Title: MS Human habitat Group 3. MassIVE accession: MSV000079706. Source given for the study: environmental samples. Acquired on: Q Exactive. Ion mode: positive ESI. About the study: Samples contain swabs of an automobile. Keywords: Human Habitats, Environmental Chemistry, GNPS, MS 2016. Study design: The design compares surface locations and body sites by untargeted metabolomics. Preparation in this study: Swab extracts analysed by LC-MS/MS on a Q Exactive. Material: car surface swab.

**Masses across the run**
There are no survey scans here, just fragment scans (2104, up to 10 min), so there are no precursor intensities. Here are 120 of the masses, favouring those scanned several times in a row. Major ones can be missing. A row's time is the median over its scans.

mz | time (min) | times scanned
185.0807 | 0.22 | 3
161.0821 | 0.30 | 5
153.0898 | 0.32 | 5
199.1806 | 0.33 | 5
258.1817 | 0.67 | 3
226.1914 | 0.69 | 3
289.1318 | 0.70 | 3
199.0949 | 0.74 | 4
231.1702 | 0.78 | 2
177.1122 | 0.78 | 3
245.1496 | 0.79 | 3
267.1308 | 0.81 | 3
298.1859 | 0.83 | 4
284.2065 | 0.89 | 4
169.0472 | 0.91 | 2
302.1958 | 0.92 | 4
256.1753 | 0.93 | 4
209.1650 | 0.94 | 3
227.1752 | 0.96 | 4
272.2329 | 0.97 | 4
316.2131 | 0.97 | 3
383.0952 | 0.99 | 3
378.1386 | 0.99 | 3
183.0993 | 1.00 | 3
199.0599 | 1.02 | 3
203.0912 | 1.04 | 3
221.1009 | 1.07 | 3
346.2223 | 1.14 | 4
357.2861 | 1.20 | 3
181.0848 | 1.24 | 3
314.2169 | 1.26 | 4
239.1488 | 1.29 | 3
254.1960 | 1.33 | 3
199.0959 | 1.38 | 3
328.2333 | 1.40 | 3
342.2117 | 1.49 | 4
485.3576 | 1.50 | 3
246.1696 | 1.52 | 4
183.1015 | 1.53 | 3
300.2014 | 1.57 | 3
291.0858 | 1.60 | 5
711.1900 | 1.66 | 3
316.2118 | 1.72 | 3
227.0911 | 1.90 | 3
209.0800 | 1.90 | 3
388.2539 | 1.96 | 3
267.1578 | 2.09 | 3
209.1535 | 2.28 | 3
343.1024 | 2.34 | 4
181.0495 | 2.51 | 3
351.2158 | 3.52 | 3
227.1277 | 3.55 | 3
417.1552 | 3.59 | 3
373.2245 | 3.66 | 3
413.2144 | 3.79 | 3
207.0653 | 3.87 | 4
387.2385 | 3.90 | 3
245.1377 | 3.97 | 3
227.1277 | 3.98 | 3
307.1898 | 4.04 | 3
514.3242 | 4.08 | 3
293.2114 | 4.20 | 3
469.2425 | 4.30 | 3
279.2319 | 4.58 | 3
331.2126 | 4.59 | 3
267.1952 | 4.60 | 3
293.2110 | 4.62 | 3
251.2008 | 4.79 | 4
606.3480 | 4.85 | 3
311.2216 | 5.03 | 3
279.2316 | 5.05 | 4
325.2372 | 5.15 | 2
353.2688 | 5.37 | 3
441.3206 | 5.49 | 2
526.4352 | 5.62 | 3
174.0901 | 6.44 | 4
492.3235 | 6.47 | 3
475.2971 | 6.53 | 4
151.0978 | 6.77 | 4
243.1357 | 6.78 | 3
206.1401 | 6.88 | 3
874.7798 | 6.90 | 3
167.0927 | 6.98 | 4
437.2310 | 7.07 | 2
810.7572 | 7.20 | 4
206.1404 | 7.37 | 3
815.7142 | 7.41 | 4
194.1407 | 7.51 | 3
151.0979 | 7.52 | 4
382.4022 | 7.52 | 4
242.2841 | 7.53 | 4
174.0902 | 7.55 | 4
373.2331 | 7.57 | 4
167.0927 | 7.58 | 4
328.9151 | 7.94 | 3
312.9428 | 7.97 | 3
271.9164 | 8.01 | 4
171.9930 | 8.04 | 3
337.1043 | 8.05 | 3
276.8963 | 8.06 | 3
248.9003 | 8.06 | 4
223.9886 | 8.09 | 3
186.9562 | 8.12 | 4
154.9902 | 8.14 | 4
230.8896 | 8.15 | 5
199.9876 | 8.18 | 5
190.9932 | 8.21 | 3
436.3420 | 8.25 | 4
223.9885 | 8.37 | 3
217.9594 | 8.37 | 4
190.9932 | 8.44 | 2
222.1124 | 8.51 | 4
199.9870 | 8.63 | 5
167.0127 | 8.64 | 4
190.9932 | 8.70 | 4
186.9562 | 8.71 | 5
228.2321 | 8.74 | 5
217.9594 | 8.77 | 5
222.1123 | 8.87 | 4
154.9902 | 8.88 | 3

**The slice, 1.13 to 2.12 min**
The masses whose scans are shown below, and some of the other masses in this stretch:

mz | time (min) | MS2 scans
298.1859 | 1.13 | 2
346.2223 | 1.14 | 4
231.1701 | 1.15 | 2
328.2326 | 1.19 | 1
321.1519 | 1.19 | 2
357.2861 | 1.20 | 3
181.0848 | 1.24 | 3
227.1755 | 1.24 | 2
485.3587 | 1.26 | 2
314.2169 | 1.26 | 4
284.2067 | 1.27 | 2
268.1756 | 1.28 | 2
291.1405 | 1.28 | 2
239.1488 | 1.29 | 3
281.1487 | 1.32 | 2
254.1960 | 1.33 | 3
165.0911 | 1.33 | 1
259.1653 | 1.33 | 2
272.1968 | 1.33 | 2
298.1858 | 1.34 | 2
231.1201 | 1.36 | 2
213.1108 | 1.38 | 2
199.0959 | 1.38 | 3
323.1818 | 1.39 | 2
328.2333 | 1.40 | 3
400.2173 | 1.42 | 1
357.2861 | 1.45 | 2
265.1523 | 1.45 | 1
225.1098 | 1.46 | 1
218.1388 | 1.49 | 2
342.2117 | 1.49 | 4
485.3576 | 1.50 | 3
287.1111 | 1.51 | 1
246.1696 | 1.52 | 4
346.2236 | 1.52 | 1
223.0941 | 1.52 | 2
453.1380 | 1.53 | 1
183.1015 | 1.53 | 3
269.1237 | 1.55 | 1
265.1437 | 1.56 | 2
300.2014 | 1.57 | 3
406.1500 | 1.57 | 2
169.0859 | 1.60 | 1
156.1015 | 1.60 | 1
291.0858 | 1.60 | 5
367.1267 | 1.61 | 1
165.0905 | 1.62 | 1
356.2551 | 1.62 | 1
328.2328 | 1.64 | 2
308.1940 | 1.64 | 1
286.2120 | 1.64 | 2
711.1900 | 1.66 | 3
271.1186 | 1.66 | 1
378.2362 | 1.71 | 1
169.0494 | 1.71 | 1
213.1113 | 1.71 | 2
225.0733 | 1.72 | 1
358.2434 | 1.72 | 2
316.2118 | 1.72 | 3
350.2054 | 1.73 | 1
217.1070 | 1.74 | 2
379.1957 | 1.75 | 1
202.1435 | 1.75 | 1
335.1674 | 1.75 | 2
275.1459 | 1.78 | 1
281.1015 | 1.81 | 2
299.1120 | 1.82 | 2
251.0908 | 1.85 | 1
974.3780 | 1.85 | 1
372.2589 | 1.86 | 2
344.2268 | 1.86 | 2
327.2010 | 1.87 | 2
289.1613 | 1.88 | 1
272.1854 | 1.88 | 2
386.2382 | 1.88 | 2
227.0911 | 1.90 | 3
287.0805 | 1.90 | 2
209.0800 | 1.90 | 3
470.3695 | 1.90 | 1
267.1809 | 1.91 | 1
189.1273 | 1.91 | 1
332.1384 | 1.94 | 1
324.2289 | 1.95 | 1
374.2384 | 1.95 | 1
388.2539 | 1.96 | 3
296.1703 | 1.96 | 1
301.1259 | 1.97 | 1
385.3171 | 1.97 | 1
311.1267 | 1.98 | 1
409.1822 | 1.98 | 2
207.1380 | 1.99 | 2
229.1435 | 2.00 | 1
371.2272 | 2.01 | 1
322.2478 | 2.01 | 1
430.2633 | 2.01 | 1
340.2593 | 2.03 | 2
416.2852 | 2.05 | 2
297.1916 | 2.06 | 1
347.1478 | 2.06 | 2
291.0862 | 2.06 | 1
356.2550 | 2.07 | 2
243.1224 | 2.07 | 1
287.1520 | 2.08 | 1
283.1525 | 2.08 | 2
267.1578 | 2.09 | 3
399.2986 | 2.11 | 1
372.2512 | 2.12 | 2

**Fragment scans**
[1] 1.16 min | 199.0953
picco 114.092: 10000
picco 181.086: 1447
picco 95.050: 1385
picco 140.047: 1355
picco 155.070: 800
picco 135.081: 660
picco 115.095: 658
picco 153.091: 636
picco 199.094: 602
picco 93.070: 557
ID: C10H15O4+; most likely C10H14O4 as [M+H]+. No structure assigned. Much of the strong signal is not assigned to this ion.

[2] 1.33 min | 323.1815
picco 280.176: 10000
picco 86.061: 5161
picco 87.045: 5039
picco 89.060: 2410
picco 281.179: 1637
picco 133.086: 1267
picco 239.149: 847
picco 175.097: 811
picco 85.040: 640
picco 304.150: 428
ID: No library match. Tentative formulas, best first: C13H27N2O7+ 0.31. Mass differences fit HNCO to 280.176. Small ions: 89.060 C4H9O2+, 87.045 C4H7O2+, 86.061 C4H8NO+, 85.040 C3H5N2O+.

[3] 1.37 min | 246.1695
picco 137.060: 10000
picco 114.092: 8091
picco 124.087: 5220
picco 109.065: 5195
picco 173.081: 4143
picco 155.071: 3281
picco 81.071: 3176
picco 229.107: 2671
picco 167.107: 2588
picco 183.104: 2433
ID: The ion is C12H24NO4+.

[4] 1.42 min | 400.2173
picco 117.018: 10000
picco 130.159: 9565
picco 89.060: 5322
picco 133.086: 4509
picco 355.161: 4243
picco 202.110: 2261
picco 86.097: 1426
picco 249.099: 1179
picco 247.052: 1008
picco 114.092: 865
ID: Ion formula probably C16H34NO10+. Estimated probability 0.76.
Peak assignments:
- 89.060 = C4H9O2+
- 117.018 = C4H5O4+
- 355.161 = C14H27O10+

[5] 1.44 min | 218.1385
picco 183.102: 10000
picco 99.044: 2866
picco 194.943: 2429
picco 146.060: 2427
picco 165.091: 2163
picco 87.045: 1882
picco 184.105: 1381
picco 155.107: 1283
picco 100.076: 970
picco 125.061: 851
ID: C10H20NO4+; most likely C10H16O4 as [M+NH4]+. No structure assigned. A better scan would help confirm this. Estimated probability 0.92.
Ranked candidates for C10H16O4 [M+NH4]+:
- 6,9-dioxo-decanoic acid, CC(=O)CCC(=O)CCCCC(=O)O (0.21)
- something else (0.79)
Peak assignments:
- 87.045 = C4H7O2+
- 99.044 = C5H7O2+
- 155.107 = C9H15O2+
- 165.091 = C10H13O2+
- 183.102 = C10H15O3+

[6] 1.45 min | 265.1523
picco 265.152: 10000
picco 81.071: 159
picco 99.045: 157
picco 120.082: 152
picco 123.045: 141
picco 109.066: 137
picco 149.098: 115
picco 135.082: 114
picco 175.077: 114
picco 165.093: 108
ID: The ion is C12H22N2NaO3+. This ion alone may not settle the call.

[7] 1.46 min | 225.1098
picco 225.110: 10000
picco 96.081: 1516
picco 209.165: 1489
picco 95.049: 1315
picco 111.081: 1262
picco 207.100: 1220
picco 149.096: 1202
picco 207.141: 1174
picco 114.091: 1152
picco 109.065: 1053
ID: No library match. No confident formula. Mass differences fit H2O to 207.100. Small ions: 111.081 C7H11O+, 96.081 C6H10N+.

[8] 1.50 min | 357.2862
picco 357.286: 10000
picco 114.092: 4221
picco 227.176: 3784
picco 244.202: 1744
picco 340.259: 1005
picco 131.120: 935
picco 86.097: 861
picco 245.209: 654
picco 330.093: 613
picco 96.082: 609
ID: Ion formula probably C18H37N4O3+. A better scan would help confirm this. Estimated probability 0.78.
Peak assignments:
- 86.097 = C5H12N+
- 114.092 = C6H12NO+
- 227.176 = C12H23N2O2+
- 244.202 = C12H26N3O2+
- 340.259 = C18H34N3O3+
- 357.286 = C18H37N4O3+ (precursor)

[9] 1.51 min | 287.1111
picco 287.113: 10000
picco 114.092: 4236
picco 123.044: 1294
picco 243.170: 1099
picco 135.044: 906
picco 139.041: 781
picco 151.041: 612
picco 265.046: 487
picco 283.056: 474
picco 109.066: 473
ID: Ion formula probably C13H19O7+. A better scan would help confirm this.

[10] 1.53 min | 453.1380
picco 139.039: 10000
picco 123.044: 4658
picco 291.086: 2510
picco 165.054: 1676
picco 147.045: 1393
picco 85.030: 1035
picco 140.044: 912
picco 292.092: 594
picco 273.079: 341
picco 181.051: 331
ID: Tentatively Catechin 7-O-glucopyranoside, OCC1OC(Oc2cc(O)c3c(c2)OC(c2ccc(O)c(O)c2)C(O)C3)C(O)C(O)C1O or a related isomer (C21H24O11, [M+H]+). Estimated probability 0.50. Likely class: Flavonoids.
Peak assignments:
- 123.044 = C7H7O2+
- 139.039 = C7H7O3+
- 147.045 = C9H7O2+
- 165.054 = C9H9O3+
- 291.086 = C15H15O6+

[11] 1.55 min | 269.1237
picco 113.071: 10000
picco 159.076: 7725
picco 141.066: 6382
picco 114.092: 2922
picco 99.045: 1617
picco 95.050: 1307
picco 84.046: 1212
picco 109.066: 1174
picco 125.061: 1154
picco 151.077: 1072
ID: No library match. Tentative formulas, best first: C11H17N4O4+ 0.26. Small ions: 159.076 C6H11N2O3+, 141.066 C6H9N2O2+, 114.092 C6H12NO+, 113.071 C5H9N2O+.

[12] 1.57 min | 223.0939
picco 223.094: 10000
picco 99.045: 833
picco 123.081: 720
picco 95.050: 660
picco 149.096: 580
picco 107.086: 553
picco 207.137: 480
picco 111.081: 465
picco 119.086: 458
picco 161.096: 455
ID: Appears at about the same time as scan 5, and the two masses fit one molecule, C10H16O4, as [M+NH4]+ there and [M+Na]+ here. So this ion is probably C10H16NaO4+.

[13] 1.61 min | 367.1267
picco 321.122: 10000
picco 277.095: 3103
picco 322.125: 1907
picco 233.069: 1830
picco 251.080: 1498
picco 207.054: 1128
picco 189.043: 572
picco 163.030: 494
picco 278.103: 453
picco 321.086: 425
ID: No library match. Tentative formulas, best first: C18H20N2NaO5+ 0.11. Mass differences fit CH2O2 to 321.122.

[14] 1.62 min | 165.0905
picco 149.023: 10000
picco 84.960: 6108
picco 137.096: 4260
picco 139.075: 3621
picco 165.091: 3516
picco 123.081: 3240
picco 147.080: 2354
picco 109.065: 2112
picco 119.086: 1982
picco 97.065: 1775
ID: The ion is C10H13O2+. Estimated probability 1.00.
Ranked candidates:
- 1-phenylethyl acetate, CC(=O)OC(C)c1ccccc1 as [M+H]+ (0.07)
- Furfuryl pentanoate, CCCCC(=O)OCc1ccco1 as [M+H-H2O]+ (0.06)
- something else (0.87)
Peak assignments:
- 97.065 = C6H9O+
- 109.065 = C7H9O+
- 119.086 = C9H11+
- 123.081 = C8H11O+
- 137.096 = C9H13O+
- 139.075 = C8H11O2+
- 147.080 = C10H11O+
- 165.091 = C10H13O2+ (precursor)

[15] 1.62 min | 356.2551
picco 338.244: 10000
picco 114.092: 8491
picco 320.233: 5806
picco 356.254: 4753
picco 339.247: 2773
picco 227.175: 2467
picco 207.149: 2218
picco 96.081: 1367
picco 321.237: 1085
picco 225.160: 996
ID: C18H34N3O4+; most likely C18H33N3O4 as [M+H]+. No structure assigned. Estimated probability 0.82.
Peak assignments:
- 96.081 = C6H10N+
- 114.092 = C6H12NO+
- 207.149 = C12H19N2O+
- 225.160 = C12H21N2O2+
- 227.175 = C12H23N2O2+
- 320.233 = C18H30N3O2+
- 338.244 = C18H32N3O3+
- 356.254 = C18H34N3O4+ (precursor)

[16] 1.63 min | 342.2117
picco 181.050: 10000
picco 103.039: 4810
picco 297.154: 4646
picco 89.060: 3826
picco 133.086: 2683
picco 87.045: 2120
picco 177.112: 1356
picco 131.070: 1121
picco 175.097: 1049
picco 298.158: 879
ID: Ion formula probably C14H32NO8+. Estimated probability 0.67.
Peak assignments:
- 87.045 = C4H7O2+
- 89.060 = C4H9O2+
- 103.039 = C4H7O3+
- 131.070 = C6H11O3+
- 175.097 = C8H15O4+
- 177.112 = C8H17O4+
- 181.050 = C9H9O4+
- 297.154 = C12H25O8+

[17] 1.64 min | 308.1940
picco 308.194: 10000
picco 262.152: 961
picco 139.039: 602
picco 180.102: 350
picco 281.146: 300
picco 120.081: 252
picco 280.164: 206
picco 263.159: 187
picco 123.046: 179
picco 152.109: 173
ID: [M+Na]+ of C14H27N3O3; best candidate, uncertain: 6-acetamido-N-(4-acetamidobutyl)hexanamide, CC(=O)NCCCCCC(=O)NCCCCNC(C)=O. This ion alone may not settle the call. Estimated probability 0.54.
Peak assignments:
- 120.081 = C8H10N+
- 139.039 = C7H7O3+
- 180.102 = C10H14NO2+
- 262.152 = C12H21N3NaO2+
- 280.164 = C12H23N3NaO3+
- 308.194 = C14H27N3NaO3+ (precursor)

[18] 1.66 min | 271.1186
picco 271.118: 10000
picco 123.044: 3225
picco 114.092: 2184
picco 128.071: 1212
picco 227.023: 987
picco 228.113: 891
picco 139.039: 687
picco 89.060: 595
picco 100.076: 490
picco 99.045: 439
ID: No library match. Tentative formulas, best first: C14H15N4O2+ 0.56. The first would be C14H14N4O2 as [M+H]+. Assuming C14H15N4O2+: peaks explained: 228.113 C13H14N3O+, 128.071 C6H10NO2+, 123.044 C7H7O2+, 100.076 C5H10NO+, 99.045 C5H7O2+. Mass differences fit HNCO to 228.113.

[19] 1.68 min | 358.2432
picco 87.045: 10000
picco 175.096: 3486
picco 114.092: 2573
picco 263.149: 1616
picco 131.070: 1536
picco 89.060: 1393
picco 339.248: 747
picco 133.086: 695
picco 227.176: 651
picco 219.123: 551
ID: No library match. No confident formula. Small ions: 131.070 C6H11O3+, 114.092 C6H12NO+, 89.060 C4H9O2+, 87.045 C4H7O2+.

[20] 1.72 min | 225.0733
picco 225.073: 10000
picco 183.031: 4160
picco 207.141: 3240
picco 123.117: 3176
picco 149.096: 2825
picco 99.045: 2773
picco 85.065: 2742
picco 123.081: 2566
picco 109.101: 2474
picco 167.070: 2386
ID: C9H14NaO5+; most likely C9H14O5 as [M+Na]+. No structure assigned. A better scan would help confirm this. Estimated probability 0.72.
Peak assignments:
- 85.065 = C5H9O+
- 99.045 = C5H7O2+
- 123.081 = C8H11O+
- 167.070 = C9H11O3+
- 225.073 = C9H14NaO5+ (precursor)

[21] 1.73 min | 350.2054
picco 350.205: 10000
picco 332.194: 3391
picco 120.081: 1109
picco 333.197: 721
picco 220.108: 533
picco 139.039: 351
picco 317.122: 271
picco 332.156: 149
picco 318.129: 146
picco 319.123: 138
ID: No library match. Tentative formulas, best first: C16H29N3NaO4+ 0.12. Small ions: 139.039 C7H7O3+, 120.081 C8H10N+.

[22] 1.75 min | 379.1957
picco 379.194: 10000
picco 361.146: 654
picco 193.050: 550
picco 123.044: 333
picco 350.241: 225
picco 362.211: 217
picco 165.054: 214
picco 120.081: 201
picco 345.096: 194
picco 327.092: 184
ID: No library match. No confident formula. Small ions: 120.081 C8H10N+.

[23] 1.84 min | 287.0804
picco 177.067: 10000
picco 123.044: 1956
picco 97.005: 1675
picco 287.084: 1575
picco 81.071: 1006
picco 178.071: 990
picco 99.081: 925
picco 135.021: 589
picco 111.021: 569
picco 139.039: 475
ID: Likely CCC1(COP(C)(=O)OC)COP(C)(=O)OC1 (C9H20O6P2, [M+H]+). Estimated probability 0.74. Likely class: Organooxygen compounds.
Ranked candidates for C9H20O6P2 [M+H]+:
- CCC1(COP(C)(=O)OC)COP(C)(=O)OC1 (0.74)
- something else (0.26)
Peak assignments:
- 81.071 = C6H9+
- 97.005 = CH6O3P+
- 99.081 = C6H11O+
- 111.021 = C2H8O3P+
- 123.044 = C7H7O2+
- 135.021 = C4H8O3P+
- 139.039 = C7H7O3+
- 177.067 = C7H14O3P+
- 287.084 = C9H21O6P2+ (precursor)

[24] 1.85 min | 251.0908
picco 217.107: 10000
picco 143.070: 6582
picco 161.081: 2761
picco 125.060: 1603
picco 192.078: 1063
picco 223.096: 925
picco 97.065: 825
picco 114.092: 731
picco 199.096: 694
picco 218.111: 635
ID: Ion formula probably C13H15O5+. A better scan would help confirm this.

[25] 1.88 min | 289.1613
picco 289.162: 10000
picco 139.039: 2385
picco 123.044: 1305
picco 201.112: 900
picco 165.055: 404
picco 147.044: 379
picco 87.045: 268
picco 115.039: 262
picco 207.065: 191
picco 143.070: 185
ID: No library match. No confident formula. Small ions: 87.045 C4H7O2+.

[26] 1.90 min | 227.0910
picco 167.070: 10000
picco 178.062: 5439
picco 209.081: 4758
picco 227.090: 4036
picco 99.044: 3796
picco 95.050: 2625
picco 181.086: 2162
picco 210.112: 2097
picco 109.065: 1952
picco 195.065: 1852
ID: The ion is C11H15O5+. May be an in-source fragment. Estimated probability 1.00.
Peak assignments:
- 95.050 = C6H7O+
- 99.044 = C5H7O2+
- 109.065 = C7H9O+
- 167.070 = C9H11O3+
- 178.062 = C10H10O3+•
- 181.086 = C10H13O3+
- 195.065 = C10H11O4+
- 209.081 = C11H13O4+
- 227.090 = C11H15O5+ (precursor)

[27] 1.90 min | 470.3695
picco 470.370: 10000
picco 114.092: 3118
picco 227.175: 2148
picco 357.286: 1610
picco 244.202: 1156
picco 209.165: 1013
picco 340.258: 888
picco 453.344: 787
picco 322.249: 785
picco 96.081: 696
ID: The ion is C24H48N5O4+. Estimated probability 0.99. Likely class: Carboxylic acids and derivatives.
Peak assignments:
- 96.081 = C6H10N+
- 114.092 = C6H12NO+
- 209.165 = C12H21N2O+
- 227.175 = C12H23N2O2+
- 244.202 = C12H26N3O2+
- 322.249 = C18H32N3O2+
- 357.286 = C18H37N4O3+
- 453.344 = C24H45N4O4+
- 470.370 = C24H48N5O4+ (precursor)

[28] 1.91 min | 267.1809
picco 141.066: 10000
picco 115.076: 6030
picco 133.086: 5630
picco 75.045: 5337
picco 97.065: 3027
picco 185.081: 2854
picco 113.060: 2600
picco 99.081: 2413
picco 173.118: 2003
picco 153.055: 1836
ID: Ion formula probably C12H27O6+. Estimated probability 0.65.
Peak assignments:
- 75.045 = C3H7O2+
- 97.065 = C6H9O+
- 99.081 = C6H11O+
- 113.060 = C6H9O2+
- 115.076 = C6H11O2+
- 173.118 = C9H17O3+

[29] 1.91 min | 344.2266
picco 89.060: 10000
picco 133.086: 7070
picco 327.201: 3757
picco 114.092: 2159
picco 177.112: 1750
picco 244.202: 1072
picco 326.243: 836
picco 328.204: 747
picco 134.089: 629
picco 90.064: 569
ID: The ion is C14H34NO8+. Estimated probability 1.00. Likely class: Organooxygen compounds.
Peak assignments:
- 89.060 = C4H9O2+
- 177.112 = C8H17O4+
- 327.201 = C14H31O8+

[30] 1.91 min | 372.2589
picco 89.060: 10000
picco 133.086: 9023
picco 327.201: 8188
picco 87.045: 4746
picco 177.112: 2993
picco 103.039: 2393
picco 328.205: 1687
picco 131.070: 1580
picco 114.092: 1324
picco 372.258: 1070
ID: C16H38NO8+; most likely C16H34O8 as [M+NH4]+. No structure assigned. Estimated probability 0.85. Likely class: Organooxygen compounds.
Peak assignments:
- 87.045 = C4H7O2+
- 89.060 = C4H9O2+
- 103.039 = C4H7O3+
- 131.070 = C6H11O3+
- 177.112 = C8H17O4+
- 327.201 = C14H31O8+
- 372.258 = C16H38NO8+ (precursor)

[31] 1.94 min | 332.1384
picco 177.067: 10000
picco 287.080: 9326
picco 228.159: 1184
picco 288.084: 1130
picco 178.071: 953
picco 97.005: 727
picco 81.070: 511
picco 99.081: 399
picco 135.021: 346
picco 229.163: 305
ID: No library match. No confident formula. Mass differences fit C2H7N to 287.080. Small ions: 81.070 C6H9+.

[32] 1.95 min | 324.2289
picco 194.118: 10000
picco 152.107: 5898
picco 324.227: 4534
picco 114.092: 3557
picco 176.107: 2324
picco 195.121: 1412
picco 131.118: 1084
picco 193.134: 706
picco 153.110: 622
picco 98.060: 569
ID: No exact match. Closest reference: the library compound, CC(=O)NCCCCNCc1ccco1 ([M+H]+ 211.1441), shifted by +113.0841 (+C6H11NO). 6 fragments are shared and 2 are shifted. So [M+H]+ of C17H29N3O3. The formula is firmer than the structure.
Peak assignments:
- 98.060 = C5H8NO+
- 114.092 = C6H12NO+
- 131.118 = C6H15N2O+
- 152.107 = C9H14NO+
- 193.134 = C11H17N2O+
- 194.118 = C11H16NO2+
- 324.227 = C17H30N3O3+ (precursor)

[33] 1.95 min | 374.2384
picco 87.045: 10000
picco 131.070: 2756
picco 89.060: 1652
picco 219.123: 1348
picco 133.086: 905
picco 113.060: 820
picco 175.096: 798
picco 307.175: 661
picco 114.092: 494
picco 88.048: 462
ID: Ion formula probably C15H36NO9+. Estimated probability 0.66.
Ranked candidates for C15H32O9 [M+NH4]+:
- COC(O)COCCOCCOCCOCCOCCOCCO (0.41)
- something else (0.59)
Peak assignments:
- 87.045 = C4H7O2+
- 89.060 = C4H9O2+
- 113.060 = C6H9O2+
- 131.070 = C6H11O3+
- 175.096 = C8H15O4+
- 307.175 = C14H27O7+

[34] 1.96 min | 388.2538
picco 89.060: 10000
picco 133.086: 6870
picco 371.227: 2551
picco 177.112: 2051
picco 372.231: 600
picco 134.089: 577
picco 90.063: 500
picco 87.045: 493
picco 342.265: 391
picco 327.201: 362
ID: Likely Octaethylene glycol, OCCOCCOCCOCCOCCOCCOCCOCCO (C16H34O9, [M+NH4]+). Estimated probability 0.90. Likely class: Organooxygen compounds.
Ranked candidates for C16H34O9 [M+NH4]+:
- Octaethylene glycol, OCCOCCOCCOCCOCCOCCOCCOCCO (0.90)
- something else (0.10)
Peak assignments:
- 87.045 = C4H7O2+
- 89.060 = C4H9O2+
- 177.112 = C8H17O4+
- 371.227 = C16H35O9+

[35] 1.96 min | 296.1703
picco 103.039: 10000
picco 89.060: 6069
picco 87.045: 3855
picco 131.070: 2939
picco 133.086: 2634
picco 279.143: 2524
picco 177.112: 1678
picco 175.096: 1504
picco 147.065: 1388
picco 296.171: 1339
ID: The ion is C12H26NO7+. Estimated probability 0.91.
Peak assignments:
- 87.045 = C4H7O2+
- 89.060 = C4H9O2+
- 103.039 = C4H7O3+
- 131.070 = C6H11O3+
- 147.065 = C6H11O4+
- 175.096 = C8H15O4+
- 177.112 = C8H17O4+
- 279.143 = C12H23O7+
- 296.171 = C12H26NO7+ (precursor)

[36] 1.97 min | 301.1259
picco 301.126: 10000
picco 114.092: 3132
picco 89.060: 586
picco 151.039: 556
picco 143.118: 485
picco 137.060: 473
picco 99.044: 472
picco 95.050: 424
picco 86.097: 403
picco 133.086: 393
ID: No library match. No confident formula. Small ions: 114.092 C6H12NO+, 99.044 C5H7O2+, 95.050 C6H7O+, 89.060 C4H9O2+, 86.097 C5H12N+.

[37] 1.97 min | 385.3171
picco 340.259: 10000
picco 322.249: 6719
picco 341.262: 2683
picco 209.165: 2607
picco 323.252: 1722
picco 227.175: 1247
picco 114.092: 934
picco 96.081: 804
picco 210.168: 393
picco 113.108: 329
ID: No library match. Tentative formulas, best first: C20H41N4O3+ 0.21. Mass differences fit C2H7N to 340.259. Small ions: 114.092 C6H12NO+, 96.081 C6H10N+.

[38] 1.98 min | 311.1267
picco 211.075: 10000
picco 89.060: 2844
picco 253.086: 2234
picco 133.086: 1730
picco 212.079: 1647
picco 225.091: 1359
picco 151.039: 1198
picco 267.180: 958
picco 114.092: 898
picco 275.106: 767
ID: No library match. Tentative formulas, best first: C19H19O4+ 0.40; C11H23N2O6S+ 0.21. Small ions: 114.092 C6H12NO+, 89.060 C4H9O2+.

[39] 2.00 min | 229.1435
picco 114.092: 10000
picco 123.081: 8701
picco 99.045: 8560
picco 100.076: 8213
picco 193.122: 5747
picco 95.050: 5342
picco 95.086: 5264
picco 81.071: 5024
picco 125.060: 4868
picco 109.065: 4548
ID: C12H21O4+; most likely C12H20O4 as [M+H]+. No structure assigned. Estimated probability 0.96.
Peak assignments:
- 81.071 = C6H9+
- 95.050 = C6H7O+
- 95.086 = C7H11+
- 99.045 = C5H7O2+
- 109.065 = C7H9O+
- 123.081 = C8H11O+
- 125.060 = C7H9O2+
- 193.122 = C12H17O2+

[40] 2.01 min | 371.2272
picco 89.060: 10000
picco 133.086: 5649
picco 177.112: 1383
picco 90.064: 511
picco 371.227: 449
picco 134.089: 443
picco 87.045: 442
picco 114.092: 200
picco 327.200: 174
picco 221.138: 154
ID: Comes out with scan 34, and the two masses fit one molecule, C16H34O9, as [M+NH4]+ there and [M+H]+ here. Octaethylene glycol, OCCOCCOCCOCCOCCOCCOCCOCCO; C16H34O9, [M+H]+. No standard was run. Estimated probability 0.92. Likely class: Organooxygen compounds.
Ranked candidates for C16H34O9 [M+H]+:
- Octaethylene glycol, OCCOCCOCCOCCOCCOCCOCCOCCO (0.92)
- something else (0.08)
Peak assignments:
- 87.045 = C4H7O2+
- 89.060 = C4H9O2+
- 177.112 = C8H17O4+
- 371.227 = C16H35O9+ (precursor)

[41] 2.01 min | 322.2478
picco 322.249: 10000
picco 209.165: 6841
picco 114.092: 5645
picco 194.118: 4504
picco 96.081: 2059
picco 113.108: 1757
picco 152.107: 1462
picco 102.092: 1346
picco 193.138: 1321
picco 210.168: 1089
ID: Ion formula probably C18H32N3O2+. A better scan would help confirm this. Estimated probability 0.71.
Peak assignments:
- 96.081 = C6H10N+
- 102.092 = C5H12NO+
- 113.108 = C6H13N2+
- 114.092 = C6H12NO+
- 152.107 = C9H14NO+
- 194.118 = C11H16NO2+
- 209.165 = C12H21N2O+
- 322.249 = C18H32N3O2+ (precursor)

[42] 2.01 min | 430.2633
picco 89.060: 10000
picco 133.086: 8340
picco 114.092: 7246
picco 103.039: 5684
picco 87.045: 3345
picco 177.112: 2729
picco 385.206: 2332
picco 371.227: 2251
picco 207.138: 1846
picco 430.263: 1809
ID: Ion formula probably C18H40NO10+. Estimated probability 0.82.
Peak assignments:
- 87.045 = C4H7O2+
- 89.060 = C4H9O2+
- 103.039 = C4H7O3+
- 177.112 = C8H17O4+
- 207.138 = C13H19O2+
- 371.227 = C16H35O9+
- 385.206 = C16H33O10+
- 430.263 = C18H40NO10+ (precursor)

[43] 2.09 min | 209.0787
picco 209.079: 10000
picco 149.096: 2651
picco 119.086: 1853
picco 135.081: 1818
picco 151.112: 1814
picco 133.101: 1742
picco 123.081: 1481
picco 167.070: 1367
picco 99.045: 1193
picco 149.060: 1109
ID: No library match. No confident formula. Small ions: 123.081 C8H11O+, 99.045 C5H7O2+.

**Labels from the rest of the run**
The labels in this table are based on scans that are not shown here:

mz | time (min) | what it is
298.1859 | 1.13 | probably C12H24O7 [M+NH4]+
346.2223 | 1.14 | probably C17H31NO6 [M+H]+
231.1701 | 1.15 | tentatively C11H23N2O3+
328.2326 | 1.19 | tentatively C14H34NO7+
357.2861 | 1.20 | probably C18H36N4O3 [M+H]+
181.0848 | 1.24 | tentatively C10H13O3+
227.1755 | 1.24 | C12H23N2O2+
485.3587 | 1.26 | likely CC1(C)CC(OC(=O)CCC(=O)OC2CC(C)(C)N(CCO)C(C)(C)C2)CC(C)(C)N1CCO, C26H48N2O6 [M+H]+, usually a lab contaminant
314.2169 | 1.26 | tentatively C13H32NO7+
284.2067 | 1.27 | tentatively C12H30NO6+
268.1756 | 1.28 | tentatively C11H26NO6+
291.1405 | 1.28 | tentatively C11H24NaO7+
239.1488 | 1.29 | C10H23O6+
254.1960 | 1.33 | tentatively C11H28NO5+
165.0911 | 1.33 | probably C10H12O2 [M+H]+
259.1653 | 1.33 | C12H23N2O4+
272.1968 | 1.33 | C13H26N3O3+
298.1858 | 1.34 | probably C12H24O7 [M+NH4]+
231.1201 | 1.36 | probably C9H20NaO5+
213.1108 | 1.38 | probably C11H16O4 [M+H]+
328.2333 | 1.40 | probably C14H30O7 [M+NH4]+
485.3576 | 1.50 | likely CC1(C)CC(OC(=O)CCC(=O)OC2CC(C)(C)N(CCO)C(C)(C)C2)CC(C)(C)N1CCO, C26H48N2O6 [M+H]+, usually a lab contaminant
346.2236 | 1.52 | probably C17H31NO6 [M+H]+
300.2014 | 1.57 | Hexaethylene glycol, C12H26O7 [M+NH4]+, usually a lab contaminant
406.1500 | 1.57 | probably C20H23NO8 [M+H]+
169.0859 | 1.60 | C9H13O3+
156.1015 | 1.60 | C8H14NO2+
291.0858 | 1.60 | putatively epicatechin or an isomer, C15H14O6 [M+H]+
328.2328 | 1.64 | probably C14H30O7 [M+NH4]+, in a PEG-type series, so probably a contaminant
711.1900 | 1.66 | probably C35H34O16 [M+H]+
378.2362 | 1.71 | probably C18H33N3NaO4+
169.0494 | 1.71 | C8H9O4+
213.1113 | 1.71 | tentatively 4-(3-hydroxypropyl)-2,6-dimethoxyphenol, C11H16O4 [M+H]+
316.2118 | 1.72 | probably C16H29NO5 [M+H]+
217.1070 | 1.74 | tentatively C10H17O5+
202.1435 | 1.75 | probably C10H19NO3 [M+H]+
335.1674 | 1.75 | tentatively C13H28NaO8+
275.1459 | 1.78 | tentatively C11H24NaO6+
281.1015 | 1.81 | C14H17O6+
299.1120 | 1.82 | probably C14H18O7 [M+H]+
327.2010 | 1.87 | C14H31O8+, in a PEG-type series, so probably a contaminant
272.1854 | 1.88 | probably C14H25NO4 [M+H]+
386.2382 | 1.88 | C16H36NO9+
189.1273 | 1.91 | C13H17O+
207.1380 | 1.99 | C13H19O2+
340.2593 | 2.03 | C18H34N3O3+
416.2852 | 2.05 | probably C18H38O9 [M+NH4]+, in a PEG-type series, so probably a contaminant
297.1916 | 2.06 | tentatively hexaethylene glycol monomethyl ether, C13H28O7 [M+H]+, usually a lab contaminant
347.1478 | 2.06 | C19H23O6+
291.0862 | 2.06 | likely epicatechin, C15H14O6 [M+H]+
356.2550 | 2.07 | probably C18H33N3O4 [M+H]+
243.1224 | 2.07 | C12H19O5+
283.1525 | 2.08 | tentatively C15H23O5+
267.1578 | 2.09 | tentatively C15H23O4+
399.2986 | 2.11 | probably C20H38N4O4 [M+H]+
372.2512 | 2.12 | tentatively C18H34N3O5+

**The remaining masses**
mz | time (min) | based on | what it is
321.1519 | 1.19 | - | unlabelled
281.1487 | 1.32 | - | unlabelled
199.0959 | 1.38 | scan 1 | probably C10H14O4 [M+H]+ (the spectrum may be mixed)
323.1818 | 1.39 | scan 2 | unlabelled
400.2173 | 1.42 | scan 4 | tentatively C16H34NO10+
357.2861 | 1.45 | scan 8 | tentatively C18H37N4O3+
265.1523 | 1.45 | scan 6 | probably C12H22N2NaO3+
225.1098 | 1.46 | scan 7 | unlabelled
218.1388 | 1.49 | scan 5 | probably C10H16O4 [M+NH4]+
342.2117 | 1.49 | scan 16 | tentatively C14H32NO8+
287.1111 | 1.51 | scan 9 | tentatively C13H19O7+
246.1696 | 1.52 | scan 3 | probably C12H24NO4+
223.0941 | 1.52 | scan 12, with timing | probably [M+Na]+ of the molecule that gives 218.1388 (C10H16O4)
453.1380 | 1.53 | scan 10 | tentatively Catechin 7-O-glucopyranoside or an isomer, C21H24O11 [M+H]+
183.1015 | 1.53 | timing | probably [M+H-H2O]+ of the molecule that gives 218.1388 (C10H16O4)
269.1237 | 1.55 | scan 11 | unlabelled
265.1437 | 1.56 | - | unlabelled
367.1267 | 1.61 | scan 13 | unlabelled
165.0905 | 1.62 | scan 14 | C10H13O2+
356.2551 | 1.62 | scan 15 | probably C18H33N3O4 [M+H]+
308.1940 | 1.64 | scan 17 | tentatively 6-acetamido-N-(4-acetamidobutyl)hexanamide, C14H27N3O3 [M+Na]+, usually a lab contaminant
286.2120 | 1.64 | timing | probably [M+H]+ of the molecule that gives 308.1940 (tentatively 6-acetamido-N-(4-acetamidobutyl)hexanamide), usually a lab contaminant
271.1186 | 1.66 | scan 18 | unlabelled
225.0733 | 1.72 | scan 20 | probably C9H14O5 [M+Na]+
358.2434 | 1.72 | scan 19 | unlabelled
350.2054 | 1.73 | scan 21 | unlabelled
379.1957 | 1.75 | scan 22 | unlabelled
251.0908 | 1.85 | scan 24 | tentatively C13H15O5+
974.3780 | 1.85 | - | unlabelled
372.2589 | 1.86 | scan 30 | probably C16H34O8 [M+NH4]+, in a PEG-type series, so probably a contaminant
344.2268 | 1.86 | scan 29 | C14H34NO8+
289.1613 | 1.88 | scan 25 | unlabelled
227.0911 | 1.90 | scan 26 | C11H15O5+
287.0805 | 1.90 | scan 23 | likely CCC1(COP(C)(=O)OC)COP(C)(=O)OC1, C9H20O6P2 [M+H]+, usually a lab contaminant
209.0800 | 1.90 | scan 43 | unlabelled
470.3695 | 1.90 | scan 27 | C24H48N5O4+
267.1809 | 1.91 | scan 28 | tentatively C12H27O6+
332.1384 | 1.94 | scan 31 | unlabelled
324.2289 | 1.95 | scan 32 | probably C17H29N3O3 [M+H]+
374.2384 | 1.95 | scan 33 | tentatively C15H36NO9+
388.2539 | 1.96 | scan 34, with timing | probably [M+NH4]+ of the molecule that gives 371.2272 (Octaethylene glycol), usually a lab contaminant
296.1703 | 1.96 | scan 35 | C12H26NO7+
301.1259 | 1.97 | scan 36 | unlabelled
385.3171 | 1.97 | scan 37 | unlabelled
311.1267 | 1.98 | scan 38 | unlabelled
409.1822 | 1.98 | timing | probably [M+K]+ of the molecule that gives 371.2272 (Octaethylene glycol), usually a lab contaminant
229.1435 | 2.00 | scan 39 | probably C12H20O4 [M+H]+
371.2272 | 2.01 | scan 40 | Octaethylene glycol, C16H34O9 [M+H]+, usually a lab contaminant
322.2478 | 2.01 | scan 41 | tentatively C18H32N3O2+
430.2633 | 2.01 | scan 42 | tentatively C18H40NO10+
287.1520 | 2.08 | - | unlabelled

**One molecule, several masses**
- At 1.49 min, 3 masses probably come from one molecule, C10H16O4: 218.1388 [M+NH4]+, 223.0941 [M+Na]+ and 183.1015 [M+H-H2O]+.
- At 1.64 min, 2 masses probably come from one molecule, tentatively 6-acetamido-N-(4-acetamidobutyl)hexanamide (C14H27N3O3), usually a lab contaminant: 308.1940 [M+Na]+ and 286.2120 [M+H]+.
- At 2.01 min, 3 masses probably come from one molecule, Octaethylene glycol (C16H34O9), usually a lab contaminant: 371.2272 [M+H]+, 388.2539 [M+NH4]+ and 409.1822 [M+K]+.